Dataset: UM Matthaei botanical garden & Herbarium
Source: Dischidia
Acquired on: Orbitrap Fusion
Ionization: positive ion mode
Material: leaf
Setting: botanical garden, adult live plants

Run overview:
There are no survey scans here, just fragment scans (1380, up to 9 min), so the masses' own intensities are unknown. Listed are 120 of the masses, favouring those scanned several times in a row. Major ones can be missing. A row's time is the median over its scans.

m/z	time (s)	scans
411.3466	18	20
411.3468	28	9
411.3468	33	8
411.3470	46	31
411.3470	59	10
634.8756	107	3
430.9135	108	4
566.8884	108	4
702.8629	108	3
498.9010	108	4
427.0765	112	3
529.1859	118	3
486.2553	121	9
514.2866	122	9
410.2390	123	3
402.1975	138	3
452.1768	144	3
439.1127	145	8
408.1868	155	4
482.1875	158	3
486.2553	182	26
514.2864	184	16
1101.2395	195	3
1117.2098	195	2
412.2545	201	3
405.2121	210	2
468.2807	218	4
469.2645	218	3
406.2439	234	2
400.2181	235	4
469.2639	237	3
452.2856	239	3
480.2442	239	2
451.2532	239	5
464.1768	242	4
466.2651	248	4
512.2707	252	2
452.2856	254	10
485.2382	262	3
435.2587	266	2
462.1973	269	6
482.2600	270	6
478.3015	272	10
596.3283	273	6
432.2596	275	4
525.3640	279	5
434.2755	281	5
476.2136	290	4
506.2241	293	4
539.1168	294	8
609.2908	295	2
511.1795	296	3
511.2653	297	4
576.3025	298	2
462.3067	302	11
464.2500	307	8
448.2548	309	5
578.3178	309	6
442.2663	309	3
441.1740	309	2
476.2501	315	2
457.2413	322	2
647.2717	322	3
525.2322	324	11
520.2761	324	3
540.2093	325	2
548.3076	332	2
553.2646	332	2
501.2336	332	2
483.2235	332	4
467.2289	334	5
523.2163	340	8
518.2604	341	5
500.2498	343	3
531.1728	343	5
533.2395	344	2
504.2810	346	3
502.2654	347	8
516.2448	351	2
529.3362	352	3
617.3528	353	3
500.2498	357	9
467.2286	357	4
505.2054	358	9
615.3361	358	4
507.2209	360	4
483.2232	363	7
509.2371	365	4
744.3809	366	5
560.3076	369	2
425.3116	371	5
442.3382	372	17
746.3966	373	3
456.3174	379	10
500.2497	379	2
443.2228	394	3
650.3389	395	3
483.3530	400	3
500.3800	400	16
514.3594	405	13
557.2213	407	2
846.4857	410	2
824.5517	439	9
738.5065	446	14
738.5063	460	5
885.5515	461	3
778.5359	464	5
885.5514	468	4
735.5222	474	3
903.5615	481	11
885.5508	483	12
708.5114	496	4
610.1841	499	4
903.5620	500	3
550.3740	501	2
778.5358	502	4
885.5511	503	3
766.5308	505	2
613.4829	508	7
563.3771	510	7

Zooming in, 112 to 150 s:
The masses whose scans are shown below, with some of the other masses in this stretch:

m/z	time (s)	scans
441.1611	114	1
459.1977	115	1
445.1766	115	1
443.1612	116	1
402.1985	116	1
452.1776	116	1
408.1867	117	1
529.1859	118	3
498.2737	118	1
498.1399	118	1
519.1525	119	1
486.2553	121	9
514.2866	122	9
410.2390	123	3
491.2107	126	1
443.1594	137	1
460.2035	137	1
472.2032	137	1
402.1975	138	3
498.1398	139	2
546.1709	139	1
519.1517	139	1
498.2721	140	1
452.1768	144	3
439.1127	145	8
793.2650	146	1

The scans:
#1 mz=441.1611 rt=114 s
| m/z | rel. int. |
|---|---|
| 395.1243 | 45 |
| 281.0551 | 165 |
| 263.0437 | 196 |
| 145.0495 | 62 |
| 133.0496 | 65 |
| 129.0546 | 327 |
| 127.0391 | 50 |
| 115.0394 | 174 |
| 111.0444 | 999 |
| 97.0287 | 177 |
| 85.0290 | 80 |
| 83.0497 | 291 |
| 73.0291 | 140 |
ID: Tentative composition C17H29O13+. Confidence 0.81.
Annotated peaks: 73.0291 = C3H5O2+ | 83.0497 = C5H7O+ | 85.0290 = C4H5O2+ | 97.0287 = C5H5O2+ | 111.0444 = C6H7O2+ | 115.0394 = C5H7O3+ | 127.0391 = C6H7O3+ | 129.0546 = C6H9O3+ | 133.0496 = C5H9O4+ | 145.0495 = C6H9O4+

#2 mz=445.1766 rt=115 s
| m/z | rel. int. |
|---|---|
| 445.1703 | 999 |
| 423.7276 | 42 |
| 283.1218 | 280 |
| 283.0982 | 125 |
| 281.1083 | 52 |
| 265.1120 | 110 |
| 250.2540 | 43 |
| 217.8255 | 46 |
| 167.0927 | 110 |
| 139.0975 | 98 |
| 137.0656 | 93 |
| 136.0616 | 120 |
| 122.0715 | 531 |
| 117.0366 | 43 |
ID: Neutral losses: C6H12O6 to 265.1120. Small ions: 139.0975 C6H11N4+.

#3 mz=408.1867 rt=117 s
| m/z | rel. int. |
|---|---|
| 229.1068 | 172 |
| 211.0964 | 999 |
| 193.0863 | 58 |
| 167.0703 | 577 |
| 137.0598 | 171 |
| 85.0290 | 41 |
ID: Ion C17H30NO10+, likely [M+NH4]+ of C17H26O10; structure open. Confidence 0.98.
Chance of each structure for C17H26O10 [M+NH4]+: Todatriol glucoside, COc1cc(CC(O)COC2OC(CO)C(O)C(O)C2O)cc(O)c1OC: 0.14 | COc1cc(CC(O)CO)cc(OC)c1OC1OC(CO)C(O)C(O)C1O: 0.06 | COc1cc(CC(O)COC2OC(CO)C(O)C(O)C2O)cc(OC)c1O: 0.04 | other: 0.76
Annotated peaks: 85.0290 = C4H5O2+ | 137.0598 = C8H9O2+ | 167.0703 = C9H11O3+ | 193.0863 = C11H13O3+ | 211.0964 = C11H15O4+ | 229.1068 = C11H17O5+

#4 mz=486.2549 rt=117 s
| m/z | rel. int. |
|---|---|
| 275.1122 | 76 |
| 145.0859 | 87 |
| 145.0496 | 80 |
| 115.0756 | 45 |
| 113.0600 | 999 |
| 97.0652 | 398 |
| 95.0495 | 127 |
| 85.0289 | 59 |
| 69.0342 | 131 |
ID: Ion C20H40NO12+, likely [M+NH4]+ of C20H36O12; structure open. Confidence 0.99. Class: Organooxygen compounds.
Chance of each structure for C20H36O12 [M+NH4]+: COC1CC(O)OC(C)C1OC1CC(OC)C(OC2OC(CO)C(O)C(O)C2O)C(C)O1 (in silico): 0.19 | other: 0.81
Annotated peaks: 69.0342 = C4H5O+ | 85.0289 = C4H5O2+ | 95.0495 = C6H7O+ | 97.0652 = C6H9O+ | 113.0600 = C6H9O2+ | 115.0756 = C6H11O2+ | 145.0496 = C6H9O4+ | 145.0859 = C7H13O3+

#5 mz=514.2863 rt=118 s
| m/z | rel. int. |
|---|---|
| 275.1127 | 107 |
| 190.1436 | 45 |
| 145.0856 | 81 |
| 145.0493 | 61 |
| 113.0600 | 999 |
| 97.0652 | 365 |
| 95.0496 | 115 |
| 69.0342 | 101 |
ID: Ion C22H44NO12+, likely [M+NH4]+ of C22H40O12; structure open. Confidence 0.96. Class: Organooxygen compounds.
Annotated peaks: 69.0342 = C4H5O+ | 95.0496 = C6H7O+ | 97.0652 = C6H9O+ | 113.0600 = C6H9O2+ | 145.0493 = C6H9O4+ | 145.0856 = C7H13O3+ | 190.1436 = C9H20NO3+ | 275.1127 = C12H19O7+

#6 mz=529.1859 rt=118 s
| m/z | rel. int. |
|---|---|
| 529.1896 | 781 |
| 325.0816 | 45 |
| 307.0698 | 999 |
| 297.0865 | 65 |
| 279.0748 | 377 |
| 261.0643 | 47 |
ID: Candidate ion formulas, none certain: C23H33N2O10S+ 0.13.

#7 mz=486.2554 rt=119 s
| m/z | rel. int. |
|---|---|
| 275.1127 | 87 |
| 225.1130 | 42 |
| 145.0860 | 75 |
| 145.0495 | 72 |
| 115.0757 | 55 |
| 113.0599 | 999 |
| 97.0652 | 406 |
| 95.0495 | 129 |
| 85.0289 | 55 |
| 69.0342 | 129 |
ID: Ion C20H40NO12+, likely [M+NH4]+ of C20H36O12; structure open. Confidence 0.99. Class: Organooxygen compounds.
Chance of each structure for C20H36O12 [M+NH4]+: COC1CC(O)OC(C)C1OC1CC(OC)C(OC2OC(CO)C(O)C(O)C2O)C(C)O1 (in silico): 0.19 | other: 0.81
Annotated peaks: 69.0342 = C4H5O+ | 85.0289 = C4H5O2+ | 95.0495 = C6H7O+ | 97.0652 = C6H9O+ | 113.0599 = C6H9O2+ | 115.0757 = C6H11O2+ | 145.0495 = C6H9O4+ | 145.0860 = C7H13O3+ | 225.1130 = C12H17O4+

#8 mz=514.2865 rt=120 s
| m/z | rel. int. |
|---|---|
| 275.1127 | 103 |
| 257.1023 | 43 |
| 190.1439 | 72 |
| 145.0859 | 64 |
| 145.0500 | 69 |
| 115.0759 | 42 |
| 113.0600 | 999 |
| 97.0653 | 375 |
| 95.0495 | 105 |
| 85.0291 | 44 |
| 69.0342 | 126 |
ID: Ion C22H44NO12+, likely [M+NH4]+ of C22H40O12; structure open. Confidence 0.96. Class: Organooxygen compounds.
Annotated peaks: 69.0342 = C4H5O+ | 85.0291 = C4H5O2+ | 95.0495 = C6H7O+ | 97.0653 = C6H9O+ | 113.0600 = C6H9O2+ | 115.0759 = C6H11O2+ | 145.0500 = C6H9O4+ | 145.0859 = C7H13O3+ | 190.1439 = C9H20NO3+ | 257.1023 = C12H17O6+ | 275.1127 = C12H19O7+

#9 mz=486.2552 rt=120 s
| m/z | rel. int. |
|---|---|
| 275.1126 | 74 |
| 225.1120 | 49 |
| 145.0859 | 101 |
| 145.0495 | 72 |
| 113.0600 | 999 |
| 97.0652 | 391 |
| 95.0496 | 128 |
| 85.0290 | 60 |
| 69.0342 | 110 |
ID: Ion C20H40NO12+, likely [M+NH4]+ of C20H36O12; structure open. Confidence 0.99. Class: Organooxygen compounds.
Chance of each structure for C20H36O12 [M+NH4]+: COC1CC(O)OC(C)C1OC1CC(OC)C(OC2OC(CO)C(O)C(O)C2O)C(C)O1 (in silico): 0.19 | other: 0.81
Annotated peaks: 69.0342 = C4H5O+ | 85.0290 = C4H5O2+ | 95.0496 = C6H7O+ | 97.0652 = C6H9O+ | 113.0600 = C6H9O2+ | 145.0495 = C6H9O4+ | 145.0859 = C7H13O3+ | 225.1120 = C12H17O4+

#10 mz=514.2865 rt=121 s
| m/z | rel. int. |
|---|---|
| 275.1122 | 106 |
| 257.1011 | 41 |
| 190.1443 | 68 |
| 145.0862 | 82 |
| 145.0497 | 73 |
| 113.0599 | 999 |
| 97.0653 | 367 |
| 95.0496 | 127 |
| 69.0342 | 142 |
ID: Ion C22H44NO12+, likely [M+NH4]+ of C22H40O12; structure open. Confidence 0.96.
Annotated peaks: 69.0342 = C4H5O+ | 95.0496 = C6H7O+ | 97.0653 = C6H9O+ | 113.0599 = C6H9O2+ | 145.0497 = C6H9O4+ | 145.0862 = C7H13O3+ | 190.1443 = C9H20NO3+ | 257.1011 = C12H17O6+ | 275.1122 = C12H19O7+

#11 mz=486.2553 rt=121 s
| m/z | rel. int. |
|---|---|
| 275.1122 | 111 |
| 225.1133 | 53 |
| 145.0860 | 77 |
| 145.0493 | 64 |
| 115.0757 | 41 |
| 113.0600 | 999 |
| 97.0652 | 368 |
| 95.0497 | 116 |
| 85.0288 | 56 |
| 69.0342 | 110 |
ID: Ion C20H40NO12+, likely [M+NH4]+ of C20H36O12; structure open. Confidence 0.99. Class: Organooxygen compounds.
Chance of each structure for C20H36O12 [M+NH4]+: COC1CC(O)OC(C)C1OC1CC(OC)C(OC2OC(CO)C(O)C(O)C2O)C(C)O1 (in silico): 0.19 | other: 0.81
Annotated peaks: 69.0342 = C4H5O+ | 85.0288 = C4H5O2+ | 95.0497 = C6H7O+ | 97.0652 = C6H9O+ | 113.0600 = C6H9O2+ | 115.0757 = C6H11O2+ | 145.0493 = C6H9O4+ | 145.0860 = C7H13O3+ | 225.1133 = C12H17O4+

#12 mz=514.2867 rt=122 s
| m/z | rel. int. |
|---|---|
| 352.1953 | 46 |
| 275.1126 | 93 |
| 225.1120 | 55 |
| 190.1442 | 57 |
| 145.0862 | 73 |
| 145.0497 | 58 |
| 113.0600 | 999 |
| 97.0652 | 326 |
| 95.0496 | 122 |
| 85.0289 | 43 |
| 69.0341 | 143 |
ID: Ion C22H44NO12+, likely [M+NH4]+ of C22H40O12; structure open. Confidence 0.97. Class: Organooxygen compounds.
Annotated peaks: 69.0341 = C4H5O+ | 85.0289 = C4H5O2+ | 95.0496 = C6H7O+ | 97.0652 = C6H9O+ | 113.0600 = C6H9O2+ | 145.0497 = C6H9O4+ | 145.0862 = C7H13O3+ | 190.1442 = C9H20NO3+ | 225.1120 = C12H17O4+ | 275.1126 = C12H19O7+ | 352.1953 = C15H30NO8+

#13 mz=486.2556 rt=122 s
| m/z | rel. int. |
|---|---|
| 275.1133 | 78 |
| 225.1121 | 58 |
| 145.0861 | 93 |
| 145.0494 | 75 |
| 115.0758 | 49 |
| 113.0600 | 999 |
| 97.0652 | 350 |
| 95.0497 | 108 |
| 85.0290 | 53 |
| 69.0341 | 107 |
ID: Ion C20H40NO12+, likely [M+NH4]+ of C20H36O12; structure open. Confidence 0.99. Class: Organooxygen compounds.
Chance of each structure for C20H36O12 [M+NH4]+: COC1CC(O)OC(C)C1OC1CC(OC)C(OC2OC(CO)C(O)C(O)C2O)C(C)O1 (in silico): 0.19 | other: 0.81
Annotated peaks: 69.0341 = C4H5O+ | 85.0290 = C4H5O2+ | 95.0497 = C6H7O+ | 97.0652 = C6H9O+ | 113.0600 = C6H9O2+ | 115.0758 = C6H11O2+ | 145.0494 = C6H9O4+ | 145.0861 = C7H13O3+ | 225.1121 = C12H17O4+

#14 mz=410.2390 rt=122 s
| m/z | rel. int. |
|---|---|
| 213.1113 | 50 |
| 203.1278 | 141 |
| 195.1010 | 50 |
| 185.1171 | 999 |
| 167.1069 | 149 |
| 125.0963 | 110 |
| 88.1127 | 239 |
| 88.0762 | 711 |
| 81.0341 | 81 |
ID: Candidate ion formulas, none certain: C18H36NO9+ 0.71. If C18H36NO9+: fragments: 213.1113 C11H17O4+, 203.1278 C10H19O4+, 195.1010 C11H15O3+, 185.1171 C10H17O3+, 167.1069 C10H15O2+, 125.0963 C8H13O+, 81.0341 C5H5O+.

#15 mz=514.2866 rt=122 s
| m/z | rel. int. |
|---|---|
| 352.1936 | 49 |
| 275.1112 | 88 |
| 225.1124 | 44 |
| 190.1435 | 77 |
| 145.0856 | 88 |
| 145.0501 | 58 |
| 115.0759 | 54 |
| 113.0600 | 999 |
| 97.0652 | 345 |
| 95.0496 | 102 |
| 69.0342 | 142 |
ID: Ion C22H44NO12+, likely [M+NH4]+ of C22H40O12; structure open. Confidence 0.95. Class: Organooxygen compounds.
Annotated peaks: 69.0342 = C4H5O+ | 95.0496 = C6H7O+ | 97.0652 = C6H9O+ | 113.0600 = C6H9O2+ | 115.0759 = C6H11O2+ | 145.0501 = C6H9O4+ | 145.0856 = C7H13O3+ | 190.1435 = C9H20NO3+ | 225.1124 = C12H17O4+

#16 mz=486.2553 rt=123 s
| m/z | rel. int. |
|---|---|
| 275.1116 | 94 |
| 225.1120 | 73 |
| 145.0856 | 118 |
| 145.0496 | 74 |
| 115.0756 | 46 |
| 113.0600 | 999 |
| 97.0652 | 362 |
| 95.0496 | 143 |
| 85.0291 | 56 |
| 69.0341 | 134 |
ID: Ion C20H40NO12+, likely [M+NH4]+ of C20H36O12; structure open. Confidence 0.99. Class: Organooxygen compounds.
Chance of each structure for C20H36O12 [M+NH4]+: COC1CC(O)OC(C)C1OC1CC(OC)C(OC2OC(CO)C(O)C(O)C2O)C(C)O1 (in silico): 0.19 | other: 0.81
Annotated peaks: 69.0341 = C4H5O+ | 85.0291 = C4H5O2+ | 95.0496 = C6H7O+ | 97.0652 = C6H9O+ | 113.0600 = C6H9O2+ | 115.0756 = C6H11O2+ | 145.0496 = C6H9O4+ | 145.0856 = C7H13O3+ | 225.1120 = C12H17O4+

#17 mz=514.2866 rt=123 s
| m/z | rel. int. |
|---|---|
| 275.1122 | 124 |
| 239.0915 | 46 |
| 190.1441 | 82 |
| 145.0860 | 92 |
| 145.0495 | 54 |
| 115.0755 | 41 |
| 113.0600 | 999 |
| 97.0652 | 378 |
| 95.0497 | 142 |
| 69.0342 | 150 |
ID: Ion C22H44NO12+, likely [M+NH4]+ of C22H40O12; structure open. Confidence 0.97. Class: Organooxygen compounds.
Annotated peaks: 69.0342 = C4H5O+ | 95.0497 = C6H7O+ | 97.0652 = C6H9O+ | 113.0600 = C6H9O2+ | 115.0755 = C6H11O2+ | 145.0495 = C6H9O4+ | 145.0860 = C7H13O3+ | 190.1441 = C9H20NO3+ | 239.0915 = C12H15O5+ | 275.1122 = C12H19O7+

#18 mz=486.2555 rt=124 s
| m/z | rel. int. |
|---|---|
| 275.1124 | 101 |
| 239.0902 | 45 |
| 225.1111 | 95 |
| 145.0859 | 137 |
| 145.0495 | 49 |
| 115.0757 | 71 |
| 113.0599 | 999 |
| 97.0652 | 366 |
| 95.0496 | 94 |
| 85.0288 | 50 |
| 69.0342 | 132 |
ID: Ion C20H40NO12+, likely [M+NH4]+ of C20H36O12; structure open. Confidence 0.99. Class: Organooxygen compounds.
Chance of each structure for C20H36O12 [M+NH4]+: COC1CC(O)OC(C)C1OC1CC(OC)C(OC2OC(CO)C(O)C(O)C2O)C(C)O1 (in silico): 0.19 | other: 0.81
Annotated peaks: 69.0342 = C4H5O+ | 85.0288 = C4H5O2+ | 95.0496 = C6H7O+ | 97.0652 = C6H9O+ | 113.0599 = C6H9O2+ | 115.0757 = C6H11O2+ | 145.0495 = C6H9O4+ | 145.0859 = C7H13O3+

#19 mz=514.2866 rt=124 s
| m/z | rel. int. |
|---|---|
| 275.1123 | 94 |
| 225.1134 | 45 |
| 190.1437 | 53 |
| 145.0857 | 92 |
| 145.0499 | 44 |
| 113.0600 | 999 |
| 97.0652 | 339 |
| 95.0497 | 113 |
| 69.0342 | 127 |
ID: Ion C22H44NO12+, likely [M+NH4]+ of C22H40O12; structure open. Confidence 0.97.
Annotated peaks: 69.0342 = C4H5O+ | 95.0497 = C6H7O+ | 97.0652 = C6H9O+ | 113.0600 = C6H9O2+ | 145.0499 = C6H9O4+ | 145.0857 = C7H13O3+ | 190.1437 = C9H20NO3+ | 225.1134 = C12H17O4+ | 275.1123 = C12H19O7+

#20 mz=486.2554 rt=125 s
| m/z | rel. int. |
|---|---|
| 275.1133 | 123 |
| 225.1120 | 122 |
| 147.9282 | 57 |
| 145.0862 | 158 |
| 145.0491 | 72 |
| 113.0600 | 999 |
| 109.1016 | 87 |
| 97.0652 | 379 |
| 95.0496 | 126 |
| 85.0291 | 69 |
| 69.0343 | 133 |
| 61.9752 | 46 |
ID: Ion C20H40NO12+, likely [M+NH4]+ of C20H36O12; structure open. Confidence 0.99.
Chance of each structure for C20H36O12 [M+NH4]+: COC1CC(O)OC(C)C1OC1CC(OC)C(OC2OC(CO)C(O)C(O)C2O)C(C)O1 (in silico): 0.19 | other: 0.81
Annotated peaks: 69.0343 = C4H5O+ | 85.0291 = C4H5O2+ | 95.0496 = C6H7O+ | 97.0652 = C6H9O+ | 109.1016 = C8H13+ | 113.0600 = C6H9O2+ | 145.0491 = C6H9O4+ | 145.0862 = C7H13O3+ | 225.1120 = C12H17O4+

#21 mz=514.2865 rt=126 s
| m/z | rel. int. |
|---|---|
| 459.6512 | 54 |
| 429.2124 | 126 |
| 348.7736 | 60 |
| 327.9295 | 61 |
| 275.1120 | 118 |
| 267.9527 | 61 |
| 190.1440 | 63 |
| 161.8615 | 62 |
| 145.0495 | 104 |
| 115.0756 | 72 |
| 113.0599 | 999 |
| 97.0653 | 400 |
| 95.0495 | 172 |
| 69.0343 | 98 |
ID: Ion C22H44NO12+, likely [M+NH4]+ of C22H40O12; structure open. Confidence 0.94.
Annotated peaks: 69.0343 = C4H5O+ | 95.0495 = C6H7O+ | 97.0653 = C6H9O+ | 113.0599 = C6H9O2+ | 115.0756 = C6H11O2+ | 145.0495 = C6H9O4+ | 190.1440 = C9H20NO3+ | 275.1120 = C12H19O7+ | 429.2124 = C21H33O9+

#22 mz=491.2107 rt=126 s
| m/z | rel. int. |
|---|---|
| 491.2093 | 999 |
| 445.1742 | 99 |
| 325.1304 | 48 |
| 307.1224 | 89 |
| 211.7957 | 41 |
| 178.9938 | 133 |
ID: Composition C20H36NaO12+; not identified further. Another ion of the same compound would help confirm this.

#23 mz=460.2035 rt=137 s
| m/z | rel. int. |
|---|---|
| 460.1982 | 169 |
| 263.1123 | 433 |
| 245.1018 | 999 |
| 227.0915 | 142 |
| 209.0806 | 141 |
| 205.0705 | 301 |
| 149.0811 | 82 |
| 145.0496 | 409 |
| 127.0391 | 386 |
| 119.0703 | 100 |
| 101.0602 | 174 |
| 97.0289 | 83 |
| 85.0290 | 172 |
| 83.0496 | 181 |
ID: Ion C17H34NO13+, likely [M+NH4]+ of C17H30O13; structure open. Confidence 0.99. Class: Saccharolipids.
Annotated peaks: 83.0496 = C5H7O+ | 85.0290 = C4H5O2+ | 97.0289 = C5H5O2+ | 101.0602 = C5H9O2+ | 119.0703 = C5H11O3+ | 127.0391 = C6H7O3+ | 145.0496 = C6H9O4+ | 149.0811 = C6H13O4+ | 205.0705 = C8H13O6+ | 209.0806 = C11H13O4+ | 227.0915 = C11H15O5+ | 245.1018 = C11H17O6+ | 263.1123 = C11H19O7+ | 460.1982 = C17H34NO13+ precursor

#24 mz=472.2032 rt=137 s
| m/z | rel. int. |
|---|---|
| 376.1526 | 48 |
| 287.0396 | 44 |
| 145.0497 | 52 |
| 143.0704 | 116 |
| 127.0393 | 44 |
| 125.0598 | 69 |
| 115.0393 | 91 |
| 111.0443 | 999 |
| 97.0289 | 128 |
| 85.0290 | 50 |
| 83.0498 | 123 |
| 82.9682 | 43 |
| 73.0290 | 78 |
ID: Tentative composition C18H34NO13+. Confidence 0.81.
Annotated peaks: 73.0290 = C3H5O2+ | 83.0498 = C5H7O+ | 85.0290 = C4H5O2+ | 97.0289 = C5H5O2+ | 111.0443 = C6H7O2+ | 115.0393 = C5H7O3+ | 125.0598 = C7H9O2+ | 127.0393 = C6H7O3+ | 143.0704 = C7H11O3+ | 145.0497 = C6H9O4+

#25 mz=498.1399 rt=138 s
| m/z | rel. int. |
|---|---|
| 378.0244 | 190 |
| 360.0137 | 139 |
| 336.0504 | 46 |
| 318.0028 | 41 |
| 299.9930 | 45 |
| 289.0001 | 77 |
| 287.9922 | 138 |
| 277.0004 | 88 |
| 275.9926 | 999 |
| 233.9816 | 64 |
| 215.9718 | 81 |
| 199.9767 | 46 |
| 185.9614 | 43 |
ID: Probably not a sample metabolite as such: iron adduct ion, FeC18H34O12+. Confidence 0.76.

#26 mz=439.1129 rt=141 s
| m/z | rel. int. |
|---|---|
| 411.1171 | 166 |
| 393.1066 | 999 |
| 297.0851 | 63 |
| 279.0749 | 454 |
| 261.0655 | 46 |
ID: Likely metal adduct ion. Confidence 0.57.

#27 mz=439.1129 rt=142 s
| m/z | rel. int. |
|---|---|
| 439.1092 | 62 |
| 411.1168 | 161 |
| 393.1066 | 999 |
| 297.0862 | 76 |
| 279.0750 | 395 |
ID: Likely metal adduct ion. Confidence 0.57.

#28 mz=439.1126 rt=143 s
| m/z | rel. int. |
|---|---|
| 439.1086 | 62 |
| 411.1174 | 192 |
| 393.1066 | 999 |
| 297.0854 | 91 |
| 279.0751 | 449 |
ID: Likely metal adduct ion. Confidence 0.57.

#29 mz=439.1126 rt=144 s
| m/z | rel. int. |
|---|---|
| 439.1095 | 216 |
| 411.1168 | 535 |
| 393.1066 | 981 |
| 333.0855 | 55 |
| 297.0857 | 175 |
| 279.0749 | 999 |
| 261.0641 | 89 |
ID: Likely metal adduct ion. Confidence 0.57.

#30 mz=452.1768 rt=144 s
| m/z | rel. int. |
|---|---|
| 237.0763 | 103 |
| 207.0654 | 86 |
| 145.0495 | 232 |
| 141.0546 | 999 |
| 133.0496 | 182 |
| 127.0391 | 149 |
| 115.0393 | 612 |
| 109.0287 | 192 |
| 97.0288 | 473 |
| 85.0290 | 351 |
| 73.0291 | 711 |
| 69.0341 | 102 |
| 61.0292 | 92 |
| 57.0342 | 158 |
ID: Ion C18H30NO12+, likely [M+NH4]+ of C18H26O12; structure open. Confidence 0.99. Class: Organooxygen compounds.
Annotated peaks: 57.0342 = C3H5O+ | 61.0292 = C2H5O2+ | 69.0341 = C4H5O+ | 73.0291 = C3H5O2+ | 85.0290 = C4H5O2+ | 97.0288 = C5H5O2+ | 109.0287 = C6H5O2+ | 115.0393 = C5H7O3+ | 127.0391 = C6H7O3+ | 133.0496 = C5H9O4+ | 141.0546 = C7H9O3+ | 145.0495 = C6H9O4+ | 207.0654 = C11H11O4+ | 237.0763 = C12H13O5+

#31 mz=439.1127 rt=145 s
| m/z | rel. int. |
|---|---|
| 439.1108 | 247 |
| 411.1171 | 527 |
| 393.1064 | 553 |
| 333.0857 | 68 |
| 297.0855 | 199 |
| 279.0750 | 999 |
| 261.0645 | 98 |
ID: Likely metal adduct ion. Confidence 0.57.

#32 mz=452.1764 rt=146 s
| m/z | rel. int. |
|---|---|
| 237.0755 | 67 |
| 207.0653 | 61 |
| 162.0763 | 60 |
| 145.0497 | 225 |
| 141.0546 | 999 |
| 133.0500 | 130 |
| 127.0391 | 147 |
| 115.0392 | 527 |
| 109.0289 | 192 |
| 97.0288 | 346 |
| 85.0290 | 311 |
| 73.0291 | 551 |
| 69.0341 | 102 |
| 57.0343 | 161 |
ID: Ion C18H30NO12+, likely [M+NH4]+ of C18H26O12; structure open. Confidence 0.99. Class: Organooxygen compounds.
Annotated peaks: 57.0343 = C3H5O+ | 69.0341 = C4H5O+ | 73.0291 = C3H5O2+ | 85.0290 = C4H5O2+ | 97.0288 = C5H5O2+ | 109.0289 = C6H5O2+ | 115.0392 = C5H7O3+ | 127.0391 = C6H7O3+ | 133.0500 = C5H9O4+ | 141.0546 = C7H9O3+ | 145.0497 = C6H9O4+ | 162.0763 = C6H12NO4+ | 207.0653 = C11H11O4+ | 237.0755 = C12H13O5+

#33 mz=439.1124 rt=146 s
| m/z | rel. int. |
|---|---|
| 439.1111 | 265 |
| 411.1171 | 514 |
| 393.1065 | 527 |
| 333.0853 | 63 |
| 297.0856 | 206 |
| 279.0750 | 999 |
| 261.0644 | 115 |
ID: Likely metal adduct ion. Confidence 0.57.

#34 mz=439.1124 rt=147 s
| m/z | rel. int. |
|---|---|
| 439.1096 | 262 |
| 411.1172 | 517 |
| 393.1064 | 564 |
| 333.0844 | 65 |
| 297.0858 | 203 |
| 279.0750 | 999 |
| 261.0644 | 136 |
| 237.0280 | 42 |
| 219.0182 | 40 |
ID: Likely metal adduct ion. Confidence 0.57.

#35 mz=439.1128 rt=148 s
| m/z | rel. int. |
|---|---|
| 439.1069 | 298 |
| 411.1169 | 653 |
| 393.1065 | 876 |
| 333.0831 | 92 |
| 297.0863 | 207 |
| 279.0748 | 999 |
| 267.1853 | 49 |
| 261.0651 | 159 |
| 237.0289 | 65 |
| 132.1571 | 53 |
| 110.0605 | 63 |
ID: Likely metal adduct ion. Confidence 0.57.

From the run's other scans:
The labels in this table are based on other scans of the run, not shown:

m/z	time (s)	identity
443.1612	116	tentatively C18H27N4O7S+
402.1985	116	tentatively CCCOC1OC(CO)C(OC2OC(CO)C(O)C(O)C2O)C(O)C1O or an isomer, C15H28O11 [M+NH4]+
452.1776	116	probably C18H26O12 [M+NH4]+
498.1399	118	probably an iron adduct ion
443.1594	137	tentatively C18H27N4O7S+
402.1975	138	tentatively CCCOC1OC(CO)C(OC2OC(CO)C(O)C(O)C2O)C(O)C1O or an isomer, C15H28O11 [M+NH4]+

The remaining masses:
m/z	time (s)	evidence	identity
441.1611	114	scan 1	tentatively C17H29O13+
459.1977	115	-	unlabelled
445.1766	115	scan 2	unlabelled
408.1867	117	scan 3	probably C17H26O10 [M+NH4]+
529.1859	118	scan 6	unlabelled
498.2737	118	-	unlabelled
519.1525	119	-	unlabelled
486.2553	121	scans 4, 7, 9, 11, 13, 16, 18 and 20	probably C20H36O12 [M+NH4]+
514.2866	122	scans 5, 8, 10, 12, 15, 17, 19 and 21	probably C22H40O12 [M+NH4]+
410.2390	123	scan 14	unlabelled
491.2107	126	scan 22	probably C20H36NaO12+
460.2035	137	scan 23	probably C17H30O13 [M+NH4]+
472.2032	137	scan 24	tentatively C18H34NO13+
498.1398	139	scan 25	probably an iron adduct ion
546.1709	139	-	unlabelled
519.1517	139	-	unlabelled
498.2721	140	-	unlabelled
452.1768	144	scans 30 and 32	probably C18H26O12 [M+NH4]+
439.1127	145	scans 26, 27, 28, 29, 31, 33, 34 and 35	probably a metal adduct ion
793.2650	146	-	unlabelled